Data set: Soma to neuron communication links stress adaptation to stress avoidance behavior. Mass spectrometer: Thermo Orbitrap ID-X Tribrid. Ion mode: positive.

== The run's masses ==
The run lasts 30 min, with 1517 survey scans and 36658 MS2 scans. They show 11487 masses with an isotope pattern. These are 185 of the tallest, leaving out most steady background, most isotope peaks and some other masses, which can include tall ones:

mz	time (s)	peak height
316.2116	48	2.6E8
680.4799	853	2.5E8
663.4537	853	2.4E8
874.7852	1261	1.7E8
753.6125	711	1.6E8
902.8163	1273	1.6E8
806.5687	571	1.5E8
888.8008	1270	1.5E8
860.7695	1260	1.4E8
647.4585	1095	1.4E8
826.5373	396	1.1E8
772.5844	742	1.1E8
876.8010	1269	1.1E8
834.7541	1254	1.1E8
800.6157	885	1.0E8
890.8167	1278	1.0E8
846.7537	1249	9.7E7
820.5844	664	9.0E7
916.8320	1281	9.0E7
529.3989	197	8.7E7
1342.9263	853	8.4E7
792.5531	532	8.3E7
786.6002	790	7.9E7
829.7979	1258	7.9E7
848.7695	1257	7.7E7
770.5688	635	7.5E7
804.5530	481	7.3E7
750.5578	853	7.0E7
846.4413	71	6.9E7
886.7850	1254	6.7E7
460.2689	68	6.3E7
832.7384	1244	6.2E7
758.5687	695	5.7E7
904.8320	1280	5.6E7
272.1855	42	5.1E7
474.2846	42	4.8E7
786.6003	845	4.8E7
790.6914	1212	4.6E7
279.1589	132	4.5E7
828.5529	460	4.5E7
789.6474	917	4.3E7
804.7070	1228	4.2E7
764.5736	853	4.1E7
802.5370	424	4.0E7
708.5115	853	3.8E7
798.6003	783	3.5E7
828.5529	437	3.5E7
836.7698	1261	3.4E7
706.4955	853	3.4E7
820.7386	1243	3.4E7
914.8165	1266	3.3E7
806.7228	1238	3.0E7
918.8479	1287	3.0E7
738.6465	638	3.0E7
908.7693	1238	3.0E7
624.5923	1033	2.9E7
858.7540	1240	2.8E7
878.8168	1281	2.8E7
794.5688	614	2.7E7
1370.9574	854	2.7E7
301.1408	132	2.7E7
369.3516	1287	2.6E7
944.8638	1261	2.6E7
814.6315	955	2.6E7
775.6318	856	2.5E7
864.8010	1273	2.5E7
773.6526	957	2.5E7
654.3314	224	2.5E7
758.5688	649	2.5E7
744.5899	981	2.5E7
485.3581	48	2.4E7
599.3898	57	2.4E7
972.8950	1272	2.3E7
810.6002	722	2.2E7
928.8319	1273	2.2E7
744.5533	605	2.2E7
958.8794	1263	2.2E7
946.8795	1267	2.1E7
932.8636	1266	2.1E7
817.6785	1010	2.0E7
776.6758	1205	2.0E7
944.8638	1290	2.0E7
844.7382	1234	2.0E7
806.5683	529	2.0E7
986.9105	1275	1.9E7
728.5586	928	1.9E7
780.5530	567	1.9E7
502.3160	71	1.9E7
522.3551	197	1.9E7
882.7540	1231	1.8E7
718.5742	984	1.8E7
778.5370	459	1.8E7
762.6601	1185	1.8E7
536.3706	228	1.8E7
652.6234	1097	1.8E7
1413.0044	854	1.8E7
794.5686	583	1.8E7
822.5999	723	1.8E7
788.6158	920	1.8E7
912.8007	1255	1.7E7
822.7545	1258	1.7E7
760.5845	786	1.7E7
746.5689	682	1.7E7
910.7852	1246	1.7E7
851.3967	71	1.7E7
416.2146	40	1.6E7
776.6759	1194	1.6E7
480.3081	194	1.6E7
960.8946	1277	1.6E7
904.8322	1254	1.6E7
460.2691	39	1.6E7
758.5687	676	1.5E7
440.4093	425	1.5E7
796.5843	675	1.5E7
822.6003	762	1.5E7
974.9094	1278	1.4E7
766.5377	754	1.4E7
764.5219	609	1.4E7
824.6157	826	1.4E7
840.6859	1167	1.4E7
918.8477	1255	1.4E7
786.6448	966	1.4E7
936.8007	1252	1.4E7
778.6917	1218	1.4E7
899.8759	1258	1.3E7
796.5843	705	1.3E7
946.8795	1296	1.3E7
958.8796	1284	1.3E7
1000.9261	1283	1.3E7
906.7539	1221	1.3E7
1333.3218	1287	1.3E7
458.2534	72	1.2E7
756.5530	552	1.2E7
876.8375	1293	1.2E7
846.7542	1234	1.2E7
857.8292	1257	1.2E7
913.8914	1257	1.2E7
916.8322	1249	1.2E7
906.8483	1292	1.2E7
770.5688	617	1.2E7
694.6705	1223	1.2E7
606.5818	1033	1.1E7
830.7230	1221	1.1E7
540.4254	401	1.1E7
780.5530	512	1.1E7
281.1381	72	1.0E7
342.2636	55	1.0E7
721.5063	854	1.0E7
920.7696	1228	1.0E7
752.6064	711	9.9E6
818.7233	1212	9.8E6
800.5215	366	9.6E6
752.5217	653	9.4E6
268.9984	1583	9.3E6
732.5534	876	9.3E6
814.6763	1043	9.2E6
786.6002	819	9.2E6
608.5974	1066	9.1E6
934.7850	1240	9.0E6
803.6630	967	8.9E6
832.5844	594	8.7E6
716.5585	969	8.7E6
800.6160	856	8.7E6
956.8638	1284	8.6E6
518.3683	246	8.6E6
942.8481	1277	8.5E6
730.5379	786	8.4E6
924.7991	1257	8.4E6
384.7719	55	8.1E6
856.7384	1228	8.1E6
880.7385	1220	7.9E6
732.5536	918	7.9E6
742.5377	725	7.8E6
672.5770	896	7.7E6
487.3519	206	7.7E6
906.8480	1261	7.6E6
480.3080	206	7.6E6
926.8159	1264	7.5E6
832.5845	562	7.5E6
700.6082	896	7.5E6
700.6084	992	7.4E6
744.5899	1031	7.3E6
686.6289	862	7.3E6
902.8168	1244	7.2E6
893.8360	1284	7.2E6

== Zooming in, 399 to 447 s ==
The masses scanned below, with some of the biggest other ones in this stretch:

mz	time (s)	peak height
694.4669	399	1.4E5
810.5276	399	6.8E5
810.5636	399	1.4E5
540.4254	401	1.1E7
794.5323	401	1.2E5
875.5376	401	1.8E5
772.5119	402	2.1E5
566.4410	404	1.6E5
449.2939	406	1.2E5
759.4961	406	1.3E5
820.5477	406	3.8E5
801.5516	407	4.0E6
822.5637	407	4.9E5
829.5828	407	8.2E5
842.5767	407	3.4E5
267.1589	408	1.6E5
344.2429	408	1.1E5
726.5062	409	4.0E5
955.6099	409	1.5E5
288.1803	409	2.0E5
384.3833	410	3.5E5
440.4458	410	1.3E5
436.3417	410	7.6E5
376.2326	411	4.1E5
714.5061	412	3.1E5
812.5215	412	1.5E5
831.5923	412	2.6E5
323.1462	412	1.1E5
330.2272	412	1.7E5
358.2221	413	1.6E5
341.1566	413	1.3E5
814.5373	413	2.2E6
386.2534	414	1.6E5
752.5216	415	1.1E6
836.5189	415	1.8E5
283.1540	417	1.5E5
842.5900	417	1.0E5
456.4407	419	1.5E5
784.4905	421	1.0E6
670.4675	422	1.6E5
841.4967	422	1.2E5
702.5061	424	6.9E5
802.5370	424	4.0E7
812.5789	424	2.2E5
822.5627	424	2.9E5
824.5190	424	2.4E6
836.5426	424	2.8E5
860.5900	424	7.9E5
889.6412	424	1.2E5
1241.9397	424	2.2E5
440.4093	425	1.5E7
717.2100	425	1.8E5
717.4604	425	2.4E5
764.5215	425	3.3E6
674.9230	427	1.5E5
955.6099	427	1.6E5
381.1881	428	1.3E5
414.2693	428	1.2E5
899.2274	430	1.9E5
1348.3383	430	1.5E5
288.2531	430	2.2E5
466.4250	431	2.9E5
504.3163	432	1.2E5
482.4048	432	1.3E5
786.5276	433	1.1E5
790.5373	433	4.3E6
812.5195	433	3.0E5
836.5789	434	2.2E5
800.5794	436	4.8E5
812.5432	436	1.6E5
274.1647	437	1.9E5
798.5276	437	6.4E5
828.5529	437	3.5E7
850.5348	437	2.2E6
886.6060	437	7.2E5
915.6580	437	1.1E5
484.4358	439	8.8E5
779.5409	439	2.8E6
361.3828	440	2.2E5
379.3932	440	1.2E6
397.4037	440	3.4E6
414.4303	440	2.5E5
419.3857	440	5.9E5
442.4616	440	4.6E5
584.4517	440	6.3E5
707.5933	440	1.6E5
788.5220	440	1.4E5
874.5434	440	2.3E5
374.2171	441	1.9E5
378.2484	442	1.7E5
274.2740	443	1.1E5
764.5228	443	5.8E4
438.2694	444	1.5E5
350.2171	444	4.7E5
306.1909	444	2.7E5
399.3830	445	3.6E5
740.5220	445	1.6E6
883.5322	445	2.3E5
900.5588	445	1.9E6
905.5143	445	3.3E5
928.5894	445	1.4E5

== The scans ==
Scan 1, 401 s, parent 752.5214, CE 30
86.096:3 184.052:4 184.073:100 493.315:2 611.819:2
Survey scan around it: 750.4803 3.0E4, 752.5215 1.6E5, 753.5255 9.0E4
[M+H]+ of PC 34:5, C42H74NO8P (rule-based lipid annotation). Only the total of carbons and double bonds is known.
Annotated peaks: 184.073 C5H15NO4P+

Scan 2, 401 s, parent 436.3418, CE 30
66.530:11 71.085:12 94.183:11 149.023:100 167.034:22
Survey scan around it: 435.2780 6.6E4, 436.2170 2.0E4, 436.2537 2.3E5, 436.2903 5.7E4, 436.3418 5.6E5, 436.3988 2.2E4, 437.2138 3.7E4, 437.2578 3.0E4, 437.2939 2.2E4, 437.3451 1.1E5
C26H46NO4+; most likely C26H42O4 as [M+NH4]+. No structure assigned.
Ranked candidates for C26H42O4 [M+NH4]+: Dinonyl phthalate, CCCCCCCCCOC(=O)c1ccccc1C(=O)OCCCCCCCCC: 0.11; Octyl decyl phthalate, CCCCCCCCCCOC(=O)c1ccccc1C(=O)OCCCCCCCC: 0.05; 1-O-heptyl 2-O-undecyl benzene-1,2-dicarboxylate, CCCCCCCCCCCOC(=O)c1ccccc1C(=O)OCCCCCCC: 0.04; bis(2-ethylheptyl) benzene-1,2-dicarboxylate, CCCCCC(CC)COC(=O)c1ccccc1C(=O)OCC(CC)CCCCC: 0.03; something else: 0.77
Annotated peaks: 167.034 C8H7O4+; 149.023 C8H5O3+; 71.085 C5H11+

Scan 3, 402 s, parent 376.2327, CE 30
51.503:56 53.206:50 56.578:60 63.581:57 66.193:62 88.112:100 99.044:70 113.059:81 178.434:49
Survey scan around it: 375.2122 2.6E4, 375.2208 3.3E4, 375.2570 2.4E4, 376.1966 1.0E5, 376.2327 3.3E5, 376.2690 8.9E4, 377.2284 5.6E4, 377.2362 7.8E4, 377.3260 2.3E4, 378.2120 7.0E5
Ion formula probably C18H34NO7+. A better scan would help confirm this. Some main peaks are unassigned, so the spectrum may be mixed.

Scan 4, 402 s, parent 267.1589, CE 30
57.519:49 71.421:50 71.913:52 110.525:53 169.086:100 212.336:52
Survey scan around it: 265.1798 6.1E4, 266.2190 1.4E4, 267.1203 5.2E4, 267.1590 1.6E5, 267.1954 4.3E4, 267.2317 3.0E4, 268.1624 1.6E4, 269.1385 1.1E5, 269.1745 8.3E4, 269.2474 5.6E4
Composition C15H23O4+; not identified further. A better scan would help confirm this. Some main peaks are unassigned, so the spectrum may be mixed.

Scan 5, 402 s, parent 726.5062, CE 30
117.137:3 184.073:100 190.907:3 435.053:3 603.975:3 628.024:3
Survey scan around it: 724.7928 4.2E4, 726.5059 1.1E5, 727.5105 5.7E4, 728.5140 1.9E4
Level 3: PC 32:4 | C40H72NO8P | [M+H]+.
Annotated peaks: 184.073 C5H15NO4P+

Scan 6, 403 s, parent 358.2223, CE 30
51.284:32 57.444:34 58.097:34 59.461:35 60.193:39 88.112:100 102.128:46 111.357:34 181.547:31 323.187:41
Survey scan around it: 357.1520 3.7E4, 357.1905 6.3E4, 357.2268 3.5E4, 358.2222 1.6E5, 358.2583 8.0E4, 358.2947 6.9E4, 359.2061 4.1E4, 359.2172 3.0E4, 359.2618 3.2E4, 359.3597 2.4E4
Ion formula probably C18H32NO6+. This ion alone may not settle the call. Some main peaks are unassigned, so the spectrum may be mixed. The spectrum may be mixed.

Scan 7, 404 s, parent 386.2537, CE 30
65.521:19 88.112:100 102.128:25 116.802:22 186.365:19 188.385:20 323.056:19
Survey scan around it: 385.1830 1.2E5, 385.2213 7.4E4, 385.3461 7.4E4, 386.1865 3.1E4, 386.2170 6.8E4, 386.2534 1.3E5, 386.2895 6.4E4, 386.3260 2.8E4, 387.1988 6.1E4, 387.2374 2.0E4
Ion formula probably C20H36NO6+. A better scan would help confirm this. The spectrum may be mixed.
Annotated peaks: 102.128 C6H16N+; 88.112 C5H14N+

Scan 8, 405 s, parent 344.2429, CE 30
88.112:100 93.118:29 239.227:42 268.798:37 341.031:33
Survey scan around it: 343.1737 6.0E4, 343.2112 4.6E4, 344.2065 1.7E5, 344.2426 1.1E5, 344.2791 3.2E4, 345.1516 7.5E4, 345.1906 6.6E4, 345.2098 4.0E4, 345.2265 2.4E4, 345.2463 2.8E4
Ion formula probably C18H34NO5+. A better scan would help confirm this. Some main peaks are unassigned, so the spectrum may be mixed. The spectrum may be mixed.

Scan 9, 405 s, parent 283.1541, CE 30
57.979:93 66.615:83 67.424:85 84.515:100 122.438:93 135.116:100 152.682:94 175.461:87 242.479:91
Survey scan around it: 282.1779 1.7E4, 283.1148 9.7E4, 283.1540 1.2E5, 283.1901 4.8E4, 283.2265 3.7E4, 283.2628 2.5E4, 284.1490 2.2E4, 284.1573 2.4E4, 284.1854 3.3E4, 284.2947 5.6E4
Ion formula probably C15H23O5+. This ion alone may not settle the call. Some main peaks are unassigned, so the spectrum may be mixed. The spectrum may be mixed.

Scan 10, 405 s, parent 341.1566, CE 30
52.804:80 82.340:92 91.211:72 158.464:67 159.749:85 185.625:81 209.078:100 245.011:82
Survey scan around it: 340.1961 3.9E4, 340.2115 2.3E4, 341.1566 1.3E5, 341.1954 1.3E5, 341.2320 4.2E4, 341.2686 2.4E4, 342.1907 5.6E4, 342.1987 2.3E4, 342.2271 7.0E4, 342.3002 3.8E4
Ion formula probably C15H26NaO7+. This ion alone may not settle the call. Some main peaks are unassigned, so the spectrum may be mixed. The spectrum may be mixed.

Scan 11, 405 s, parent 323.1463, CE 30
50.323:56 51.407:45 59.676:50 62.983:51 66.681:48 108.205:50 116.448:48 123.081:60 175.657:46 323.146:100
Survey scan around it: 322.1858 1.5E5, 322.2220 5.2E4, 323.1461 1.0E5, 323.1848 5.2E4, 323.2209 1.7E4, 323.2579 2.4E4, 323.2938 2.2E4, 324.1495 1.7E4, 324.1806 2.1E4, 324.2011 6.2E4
Ion formula probably C15H24NaO6+. This ion alone may not settle the call. Some main peaks are unassigned, so the spectrum may be mixed. The spectrum may be mixed.

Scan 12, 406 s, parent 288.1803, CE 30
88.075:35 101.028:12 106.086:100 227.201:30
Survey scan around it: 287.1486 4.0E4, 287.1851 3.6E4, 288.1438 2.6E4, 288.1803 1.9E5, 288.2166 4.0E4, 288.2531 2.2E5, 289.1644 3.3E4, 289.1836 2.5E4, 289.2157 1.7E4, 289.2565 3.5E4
Composition C14H26NO5+; not identified further. A better scan would help confirm this. The spectrum may be mixed.
Annotated peaks: 106.086 C4H12NO2+; 88.075 C4H10NO+

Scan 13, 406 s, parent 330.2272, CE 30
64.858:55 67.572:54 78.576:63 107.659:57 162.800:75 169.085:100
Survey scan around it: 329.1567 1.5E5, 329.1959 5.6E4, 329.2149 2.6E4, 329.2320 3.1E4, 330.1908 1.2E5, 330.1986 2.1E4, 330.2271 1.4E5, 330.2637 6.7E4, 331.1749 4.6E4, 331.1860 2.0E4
Composition C17H32NO5+; not identified further. A better scan would help confirm this. Some main peaks are unassigned, so the spectrum may be mixed. The spectrum may be mixed.

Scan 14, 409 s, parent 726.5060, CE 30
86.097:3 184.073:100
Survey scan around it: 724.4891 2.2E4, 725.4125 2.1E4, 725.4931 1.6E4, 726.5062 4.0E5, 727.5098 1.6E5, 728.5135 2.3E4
phosphatidylcholine; PC 32:4; C40H72NO8P; [M+H]+. Sum composition; the individual chains are not resolved.
Annotated peaks: 184.073 C5H15NO4P+

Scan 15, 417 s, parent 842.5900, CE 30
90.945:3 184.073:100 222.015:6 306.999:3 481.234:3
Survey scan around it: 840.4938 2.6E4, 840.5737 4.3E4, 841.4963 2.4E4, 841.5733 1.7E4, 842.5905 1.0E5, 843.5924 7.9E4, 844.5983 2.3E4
Composition C46H85NO10P+; not identified further.
Annotated peaks: 184.073 C5H15NO4P+

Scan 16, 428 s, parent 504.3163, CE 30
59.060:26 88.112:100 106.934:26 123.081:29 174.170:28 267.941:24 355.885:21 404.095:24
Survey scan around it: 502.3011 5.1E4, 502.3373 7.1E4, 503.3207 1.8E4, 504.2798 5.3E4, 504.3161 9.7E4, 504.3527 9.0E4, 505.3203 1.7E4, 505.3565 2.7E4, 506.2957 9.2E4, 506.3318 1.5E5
Low-mass fragments fit 123.081 C8H11O+, 88.112 C5H14N+, 59.060 C2H7N2+. The spectrum may be mixed.

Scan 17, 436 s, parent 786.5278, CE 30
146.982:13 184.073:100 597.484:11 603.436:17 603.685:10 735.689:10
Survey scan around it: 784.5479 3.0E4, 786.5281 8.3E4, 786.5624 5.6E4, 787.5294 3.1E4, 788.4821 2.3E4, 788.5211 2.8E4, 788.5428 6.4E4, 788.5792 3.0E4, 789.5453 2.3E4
Ion formula probably C42H77NO10P+.
Annotated peaks: 603.436 C33H64O7P+; 597.484 C32H70O7P+; 184.073 C5H15NO4P+

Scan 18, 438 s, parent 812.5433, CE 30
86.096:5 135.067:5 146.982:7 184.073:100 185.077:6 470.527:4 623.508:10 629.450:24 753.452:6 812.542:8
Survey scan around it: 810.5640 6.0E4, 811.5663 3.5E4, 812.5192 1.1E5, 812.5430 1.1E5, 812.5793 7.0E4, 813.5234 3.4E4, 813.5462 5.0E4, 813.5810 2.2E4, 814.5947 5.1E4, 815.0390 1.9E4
Ion formula probably C44H79NO10P+. Likely class: Glycerophospholipids. The spectrum may be mixed.
Annotated peaks: 812.542 C44H79NO10P+ precursor; 184.073 C5H15NO4P+; 86.096 C5H12N+

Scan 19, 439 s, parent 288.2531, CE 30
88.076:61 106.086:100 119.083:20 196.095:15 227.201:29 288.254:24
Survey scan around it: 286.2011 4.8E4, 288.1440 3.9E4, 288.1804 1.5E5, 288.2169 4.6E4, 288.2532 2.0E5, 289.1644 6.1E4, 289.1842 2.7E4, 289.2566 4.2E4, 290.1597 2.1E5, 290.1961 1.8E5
Lauryl diethanolamide, CCCCCCCCCCCC(=O)N(CCO)CCO or a close isomer (C16H33NO3, [M+H]+).
Ranked candidates for C16H33NO3 [M+H]+: Lauryl diethanolamide, CCCCCCCCCCCC(=O)N(CCO)CCO: 0.16; something else: 0.84
Annotated peaks: 288.254 C16H34NO3+ precursor; 227.201 C14H27O2+ (C2H7NO lost); 106.086 C4H12NO2+; 88.076 C4H10NO+

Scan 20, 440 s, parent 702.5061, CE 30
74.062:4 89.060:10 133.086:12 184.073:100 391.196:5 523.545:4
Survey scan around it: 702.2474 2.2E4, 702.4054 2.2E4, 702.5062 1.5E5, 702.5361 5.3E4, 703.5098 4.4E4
Level 3: PC 30:2 | C38H72NO8P | [M+H]+.
Annotated peaks: 523.545 C35H71O2+; 184.073 C5H15NO4P+

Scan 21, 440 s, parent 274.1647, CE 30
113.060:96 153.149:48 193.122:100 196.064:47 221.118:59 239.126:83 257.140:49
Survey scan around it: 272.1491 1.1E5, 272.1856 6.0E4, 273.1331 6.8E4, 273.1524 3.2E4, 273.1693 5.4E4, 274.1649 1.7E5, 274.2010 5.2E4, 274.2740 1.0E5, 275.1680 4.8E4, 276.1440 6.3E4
C13H24NO5+; most likely C13H20O5 as [M+NH4]+. No structure assigned.
Annotated peaks: 221.118 C13H17O3+ (2 H2O + NH3 lost); 193.122 C12H17O2+; 113.060 C6H9O2+

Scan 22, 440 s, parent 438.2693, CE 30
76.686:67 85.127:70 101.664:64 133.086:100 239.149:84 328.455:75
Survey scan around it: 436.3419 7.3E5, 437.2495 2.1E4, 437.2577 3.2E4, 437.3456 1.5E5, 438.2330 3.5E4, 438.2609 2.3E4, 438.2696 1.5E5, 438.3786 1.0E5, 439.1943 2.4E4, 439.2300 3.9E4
Ion formula probably C20H40NO9+. This ion alone may not settle the call. Some main peaks are unassigned, so the spectrum may be mixed. The spectrum may be mixed.

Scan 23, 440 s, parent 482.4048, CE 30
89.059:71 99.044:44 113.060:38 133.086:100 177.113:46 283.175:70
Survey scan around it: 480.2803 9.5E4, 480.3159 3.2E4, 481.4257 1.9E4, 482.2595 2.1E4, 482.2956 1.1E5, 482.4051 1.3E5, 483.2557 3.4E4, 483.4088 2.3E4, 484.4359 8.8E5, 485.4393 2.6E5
C25H56NO7+; most likely C25H52O7 as [M+NH4]+. No structure assigned. Likely class: Organooxygen compounds.
Ranked candidates for C25H52O7 [M+NH4]+: CCCCCCCCCCCCCOCCOCCOCCOCCOCCOCCO: 0.28; CCCCCCCCCCCC(C)OCCOCCOCCOCCOCCOCCO (in silico): 0.06; something else: 0.66
Annotated peaks: 283.175 C12H27O7+; 113.060 C6H9O2+; 99.044 C5H7O2+

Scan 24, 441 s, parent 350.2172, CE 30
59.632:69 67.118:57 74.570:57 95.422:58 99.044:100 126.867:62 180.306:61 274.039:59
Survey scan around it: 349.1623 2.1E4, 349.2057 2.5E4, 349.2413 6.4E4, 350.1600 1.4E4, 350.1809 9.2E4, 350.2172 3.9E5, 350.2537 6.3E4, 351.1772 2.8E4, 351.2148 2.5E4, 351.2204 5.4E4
Ion formula probably C16H32NO7+. Some main peaks are unassigned, so the spectrum may be mixed.

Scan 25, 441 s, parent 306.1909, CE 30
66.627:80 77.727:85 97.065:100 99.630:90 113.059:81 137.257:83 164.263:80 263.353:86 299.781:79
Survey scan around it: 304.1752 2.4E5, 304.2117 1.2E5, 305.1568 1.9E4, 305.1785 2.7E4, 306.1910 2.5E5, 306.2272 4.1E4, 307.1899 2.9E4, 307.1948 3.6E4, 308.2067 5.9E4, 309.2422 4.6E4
Ion formula probably C14H28NO6+. Some main peaks are unassigned, so the spectrum may be mixed.

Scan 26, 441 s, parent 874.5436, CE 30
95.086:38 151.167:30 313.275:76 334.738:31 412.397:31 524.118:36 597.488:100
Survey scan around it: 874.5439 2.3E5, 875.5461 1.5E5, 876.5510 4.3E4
Level 3: PI 36:5 | C45H77O13P | [M+NH4]+.
Annotated peaks: 597.488 C39H65O4+; 95.086 C7H11+

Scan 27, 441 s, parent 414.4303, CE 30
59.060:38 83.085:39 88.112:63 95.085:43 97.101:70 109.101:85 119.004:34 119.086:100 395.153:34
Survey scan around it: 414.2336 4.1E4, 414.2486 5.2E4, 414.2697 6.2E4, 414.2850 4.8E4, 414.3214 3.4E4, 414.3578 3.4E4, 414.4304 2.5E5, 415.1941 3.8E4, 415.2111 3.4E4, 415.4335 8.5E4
Composition C26H56NO2+; not identified further. The spectrum may be mixed.
Annotated peaks: 109.101 C8H13+; 97.101 C7H13+; 95.085 C7H11+; 83.085 C6H11+

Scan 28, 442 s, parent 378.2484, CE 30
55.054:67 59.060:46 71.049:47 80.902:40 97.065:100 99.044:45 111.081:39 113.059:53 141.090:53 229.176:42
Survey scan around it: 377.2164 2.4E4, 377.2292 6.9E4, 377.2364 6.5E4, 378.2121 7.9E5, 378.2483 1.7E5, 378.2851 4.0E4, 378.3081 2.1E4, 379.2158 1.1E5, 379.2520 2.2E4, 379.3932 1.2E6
Composition C18H36NO7+; not identified further. A better scan would help confirm this. The spectrum may be mixed.
Annotated peaks: 141.090 C8H13O2+; 113.059 C6H9O2+; 111.081 C7H11O+; 99.044 C5H7O2+; 97.065 C6H9O+; 71.049 C4H7O+; 55.054 C4H7+

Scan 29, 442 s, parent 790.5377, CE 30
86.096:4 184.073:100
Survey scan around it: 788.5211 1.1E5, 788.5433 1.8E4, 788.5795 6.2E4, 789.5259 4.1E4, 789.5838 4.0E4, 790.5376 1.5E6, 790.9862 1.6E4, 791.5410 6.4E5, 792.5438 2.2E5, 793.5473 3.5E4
Ion formula probably C45H77NO8P+.
Annotated peaks: 184.073 C5H15NO4P+

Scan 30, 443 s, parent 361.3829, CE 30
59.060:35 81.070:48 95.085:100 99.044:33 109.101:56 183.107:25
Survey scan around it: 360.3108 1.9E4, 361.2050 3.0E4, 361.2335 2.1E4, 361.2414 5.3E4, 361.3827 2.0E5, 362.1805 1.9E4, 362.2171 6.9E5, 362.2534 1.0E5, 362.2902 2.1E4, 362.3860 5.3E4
Ion formula probably C26H49+.
Annotated peaks: 109.101 C8H13+; 95.085 C7H11+; 81.070 C6H9+

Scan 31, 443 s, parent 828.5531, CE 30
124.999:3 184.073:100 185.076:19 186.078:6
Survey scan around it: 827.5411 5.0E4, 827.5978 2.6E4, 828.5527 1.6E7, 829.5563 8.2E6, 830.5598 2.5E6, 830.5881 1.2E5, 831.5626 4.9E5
C48H79NO8P+; most likely C48H78NO8P as [M+H]+. No structure assigned. Likely class: Glycerophospholipids.
Annotated peaks: 184.073 C5H15NO4P+

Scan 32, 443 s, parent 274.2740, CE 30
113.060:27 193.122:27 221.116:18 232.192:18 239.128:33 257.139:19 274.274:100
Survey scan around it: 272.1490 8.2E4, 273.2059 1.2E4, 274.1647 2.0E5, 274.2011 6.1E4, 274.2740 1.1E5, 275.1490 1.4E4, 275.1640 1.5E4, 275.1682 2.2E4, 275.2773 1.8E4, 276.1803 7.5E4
Ion formula probably C16H36NO2+. The spectrum may be mixed.

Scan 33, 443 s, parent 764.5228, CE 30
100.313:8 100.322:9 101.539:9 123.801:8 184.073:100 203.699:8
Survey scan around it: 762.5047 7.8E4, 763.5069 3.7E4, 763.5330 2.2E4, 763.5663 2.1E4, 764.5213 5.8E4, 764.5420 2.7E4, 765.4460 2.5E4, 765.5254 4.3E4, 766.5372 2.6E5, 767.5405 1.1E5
C43H75NO8P+; most likely C43H74NO8P as [M+H]+. No structure assigned. Likely class: Glycerophospholipids. A better scan would help confirm this.
Annotated peaks: 184.073 C5H15NO4P+

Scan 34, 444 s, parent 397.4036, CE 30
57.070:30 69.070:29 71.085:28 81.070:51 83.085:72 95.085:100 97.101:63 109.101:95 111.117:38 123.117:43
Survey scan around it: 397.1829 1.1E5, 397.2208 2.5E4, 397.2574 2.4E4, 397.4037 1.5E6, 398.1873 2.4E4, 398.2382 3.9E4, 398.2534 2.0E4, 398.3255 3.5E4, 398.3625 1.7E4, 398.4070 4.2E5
Composition C26H53O2+; not identified further. Likely class: Fatty Acyls.
Annotated peaks: 123.117 C9H15+; 111.117 C8H15+; 109.101 C8H13+; 97.101 C7H13+; 95.085 C7H11+; 83.085 C6H11+; 81.070 C6H9+; 71.085 C5H11+; 69.070 C5H9+; 57.070 C4H9+

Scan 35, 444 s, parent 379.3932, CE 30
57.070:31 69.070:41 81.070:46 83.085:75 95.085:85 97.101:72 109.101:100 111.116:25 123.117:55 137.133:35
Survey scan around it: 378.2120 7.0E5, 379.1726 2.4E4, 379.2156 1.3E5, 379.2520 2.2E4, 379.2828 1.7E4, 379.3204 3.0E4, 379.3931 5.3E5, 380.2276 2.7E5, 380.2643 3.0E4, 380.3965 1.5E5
Elutes with scan 34, and together they fit one molecule, C26H52O2, as [M+H]+ there and [M+H-H2O]+ here. That would make the ion C26H51O+.
Annotated peaks: 137.133 C10H17+; 123.117 C9H15+; 111.116 C8H15+; 109.101 C8H13+; 97.101 C7H13+; 95.085 C7H11+; 83.085 C6H11+; 81.070 C6H9+; 69.070 C5H9+; 57.070 C4H9+

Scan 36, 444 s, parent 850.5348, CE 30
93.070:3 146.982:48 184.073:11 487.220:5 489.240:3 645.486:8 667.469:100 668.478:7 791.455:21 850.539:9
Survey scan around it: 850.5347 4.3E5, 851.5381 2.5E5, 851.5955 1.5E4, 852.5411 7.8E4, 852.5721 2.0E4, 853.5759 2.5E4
Appears at about the same time as scan 31, and the two masses fit one molecule, C48H78NO8P, as [M+H]+ there and [M+Na]+ here. That would make the ion C48H78NNaO8P+.
Annotated peaks: 850.539 C48H78NNaO8P+ precursor; 645.486 C43H65O4+; 487.220 C25H37NaO6P+; 146.982 C2H5NaO4P+

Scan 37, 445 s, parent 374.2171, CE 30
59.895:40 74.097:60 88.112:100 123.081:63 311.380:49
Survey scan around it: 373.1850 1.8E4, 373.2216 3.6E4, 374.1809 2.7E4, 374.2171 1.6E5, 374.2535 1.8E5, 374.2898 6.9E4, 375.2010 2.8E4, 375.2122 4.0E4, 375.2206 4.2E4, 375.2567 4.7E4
Ion formula probably C18H32NO7+. The spectrum may be mixed.
Annotated peaks: 123.081 C8H11O+; 88.112 C5H14N+; 74.097 C4H12N+

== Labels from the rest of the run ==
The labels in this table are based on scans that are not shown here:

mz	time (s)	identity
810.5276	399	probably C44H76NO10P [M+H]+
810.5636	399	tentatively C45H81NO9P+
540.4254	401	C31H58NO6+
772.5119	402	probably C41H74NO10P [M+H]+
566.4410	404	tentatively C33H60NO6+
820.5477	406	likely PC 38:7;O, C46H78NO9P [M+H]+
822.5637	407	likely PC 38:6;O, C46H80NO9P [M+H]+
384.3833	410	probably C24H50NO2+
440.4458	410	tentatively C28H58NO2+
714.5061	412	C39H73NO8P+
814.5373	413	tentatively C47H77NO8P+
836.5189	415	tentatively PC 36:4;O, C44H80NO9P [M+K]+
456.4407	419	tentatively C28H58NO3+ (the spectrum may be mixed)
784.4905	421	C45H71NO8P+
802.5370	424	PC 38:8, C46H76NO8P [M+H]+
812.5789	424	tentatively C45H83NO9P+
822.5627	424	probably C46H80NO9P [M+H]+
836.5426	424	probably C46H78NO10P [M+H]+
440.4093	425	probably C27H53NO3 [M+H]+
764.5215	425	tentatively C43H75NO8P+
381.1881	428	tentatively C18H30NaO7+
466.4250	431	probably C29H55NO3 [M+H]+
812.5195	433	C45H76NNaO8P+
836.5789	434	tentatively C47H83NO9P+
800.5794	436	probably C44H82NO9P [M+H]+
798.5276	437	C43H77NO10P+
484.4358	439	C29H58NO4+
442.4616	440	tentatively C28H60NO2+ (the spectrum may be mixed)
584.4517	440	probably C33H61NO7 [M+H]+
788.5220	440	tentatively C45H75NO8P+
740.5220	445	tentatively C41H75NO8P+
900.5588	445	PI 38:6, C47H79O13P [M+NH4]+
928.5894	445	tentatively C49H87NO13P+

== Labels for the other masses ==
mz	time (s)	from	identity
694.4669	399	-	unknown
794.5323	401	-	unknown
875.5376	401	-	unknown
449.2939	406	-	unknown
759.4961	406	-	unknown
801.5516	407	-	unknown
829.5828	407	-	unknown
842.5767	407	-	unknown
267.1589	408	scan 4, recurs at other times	probably C15H23O4+ (the spectrum may be mixed) (perhaps background, or a peak's tail)
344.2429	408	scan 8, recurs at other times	tentatively C18H34NO5+ (the spectrum may be mixed) (perhaps background, or a peak's tail)
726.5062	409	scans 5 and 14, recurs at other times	PC 32:4, C40H72NO8P [M+H]+ (perhaps background, or a peak's tail)
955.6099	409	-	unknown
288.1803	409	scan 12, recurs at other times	probably C14H26NO5+ (the spectrum may be mixed) (perhaps background, or a peak's tail)
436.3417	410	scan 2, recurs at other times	probably C26H42O4 [M+NH4]+ (perhaps background, or a peak's tail)
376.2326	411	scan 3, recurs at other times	tentatively C18H34NO7+ (the spectrum may be mixed) (perhaps background, or a peak's tail)
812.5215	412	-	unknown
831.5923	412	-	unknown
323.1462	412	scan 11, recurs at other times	tentatively C15H24NaO6+ (the spectrum may be mixed) (perhaps background, or a peak's tail)
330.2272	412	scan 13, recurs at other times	probably C17H32NO5+ (the spectrum may be mixed) (perhaps background, or a peak's tail)
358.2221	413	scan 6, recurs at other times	tentatively C18H32NO6+ (the spectrum may be mixed) (perhaps background, or a peak's tail)
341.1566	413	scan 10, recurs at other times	tentatively C15H26NaO7+ (the spectrum may be mixed) (perhaps background, or a peak's tail)
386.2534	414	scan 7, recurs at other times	tentatively C20H36NO6+ (the spectrum may be mixed) (perhaps background, or a peak's tail)
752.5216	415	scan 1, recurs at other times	PC 34:5, C42H74NO8P [M+H]+ (perhaps background, or a peak's tail)
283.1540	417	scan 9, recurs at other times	tentatively C15H23O5+ (the spectrum may be mixed) (perhaps background, or a peak's tail)
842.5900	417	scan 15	C46H85NO10P+
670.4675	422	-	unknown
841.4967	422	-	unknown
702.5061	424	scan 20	PC 30:2, C38H72NO8P [M+H]+
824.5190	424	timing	probably [M+Na]+ of the molecule that gives 802.5370 (PC 38:8)
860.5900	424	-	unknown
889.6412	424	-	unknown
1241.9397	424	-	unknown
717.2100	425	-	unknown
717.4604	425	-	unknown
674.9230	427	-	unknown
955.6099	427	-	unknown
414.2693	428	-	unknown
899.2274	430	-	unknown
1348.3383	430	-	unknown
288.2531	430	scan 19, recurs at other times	Lauryl diethanolamide or an isomer, C16H33NO3 [M+H]+, usually a lab contaminant (perhaps background, or a peak's tail)
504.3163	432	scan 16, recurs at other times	unknown (perhaps background, or a peak's tail)
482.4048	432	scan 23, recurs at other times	probably C25H52O7 [M+NH4]+ (perhaps background, or a peak's tail)
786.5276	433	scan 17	tentatively C42H77NO10P+
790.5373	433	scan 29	tentatively C45H77NO8P+
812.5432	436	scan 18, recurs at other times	tentatively C44H79NO10P+ (the spectrum may be mixed) (perhaps background, or a peak's tail)
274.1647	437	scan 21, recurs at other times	probably C13H20O5 [M+NH4]+ (perhaps background, or a peak's tail)
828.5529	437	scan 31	probably C48H78NO8P [M+H]+
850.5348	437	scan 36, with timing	probably [M+Na]+ of the molecule that gives 828.5529 (C48H78NO8P)
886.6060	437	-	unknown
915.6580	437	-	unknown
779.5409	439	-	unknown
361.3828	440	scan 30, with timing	probably [M+H-2H2O]+ of the molecule that gives 397.4037 (C26H52O2)
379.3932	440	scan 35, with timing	probably [M+H-H2O]+ of the molecule that gives 397.4037 (C26H52O2)
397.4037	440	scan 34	C26H53O2+, which with 419.3857, 379.3932 and 361.3828 fits [M+H]+ of C26H52O2
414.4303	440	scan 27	C26H56NO2+ (the spectrum may be mixed)
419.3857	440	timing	probably [M+Na]+ of the molecule that gives 397.4037 (C26H52O2)
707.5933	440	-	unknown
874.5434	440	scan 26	PI 36:5, C45H77O13P [M+NH4]+
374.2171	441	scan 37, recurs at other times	tentatively C18H32NO7+ (the spectrum may be mixed) (perhaps background, or a peak's tail)
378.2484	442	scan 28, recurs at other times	probably C18H36NO7+ (the spectrum may be mixed) (perhaps background, or a peak's tail)
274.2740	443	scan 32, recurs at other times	tentatively C16H36NO2+ (the spectrum may be mixed) (perhaps background, or a peak's tail)
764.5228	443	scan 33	probably C43H74NO8P [M+H]+
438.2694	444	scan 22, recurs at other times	tentatively C20H40NO9+ (the spectrum may be mixed) (perhaps background, or a peak's tail)
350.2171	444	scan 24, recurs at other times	tentatively C16H32NO7+ (the spectrum may be mixed) (perhaps background, or a peak's tail)
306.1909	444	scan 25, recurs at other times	tentatively C14H28NO6+ (the spectrum may be mixed) (perhaps background, or a peak's tail)
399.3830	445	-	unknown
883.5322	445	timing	probably [M+H]+ of the molecule that gives 900.5588 (PI 38:6)
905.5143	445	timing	probably [M+Na]+ of the molecule that gives 900.5588 (PI 38:6)

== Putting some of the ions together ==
- At 424 s, 2 masses probably come from one molecule, PC 38:8 (C46H76NO8P): 802.5370 [M+H]+ and 824.5190 [M+Na]+.
- At 437 s, 2 masses probably come from one molecule, C48H78NO8P: 828.5529 [M+H]+ and 850.5348 [M+Na]+.
- At 440 s, 4 masses probably come from one molecule, C26H52O2: 397.4037 [M+H]+, 419.3857 [M+Na]+, 379.3932 [M+H-H2O]+ and 361.3828 [M+H-2H2O]+.
- At 445 s, 3 masses probably come from one molecule, PI 38:6 (C47H79O13P): 900.5588 [M+NH4]+, 883.5322 [M+H]+ and 905.5143 [M+Na]+.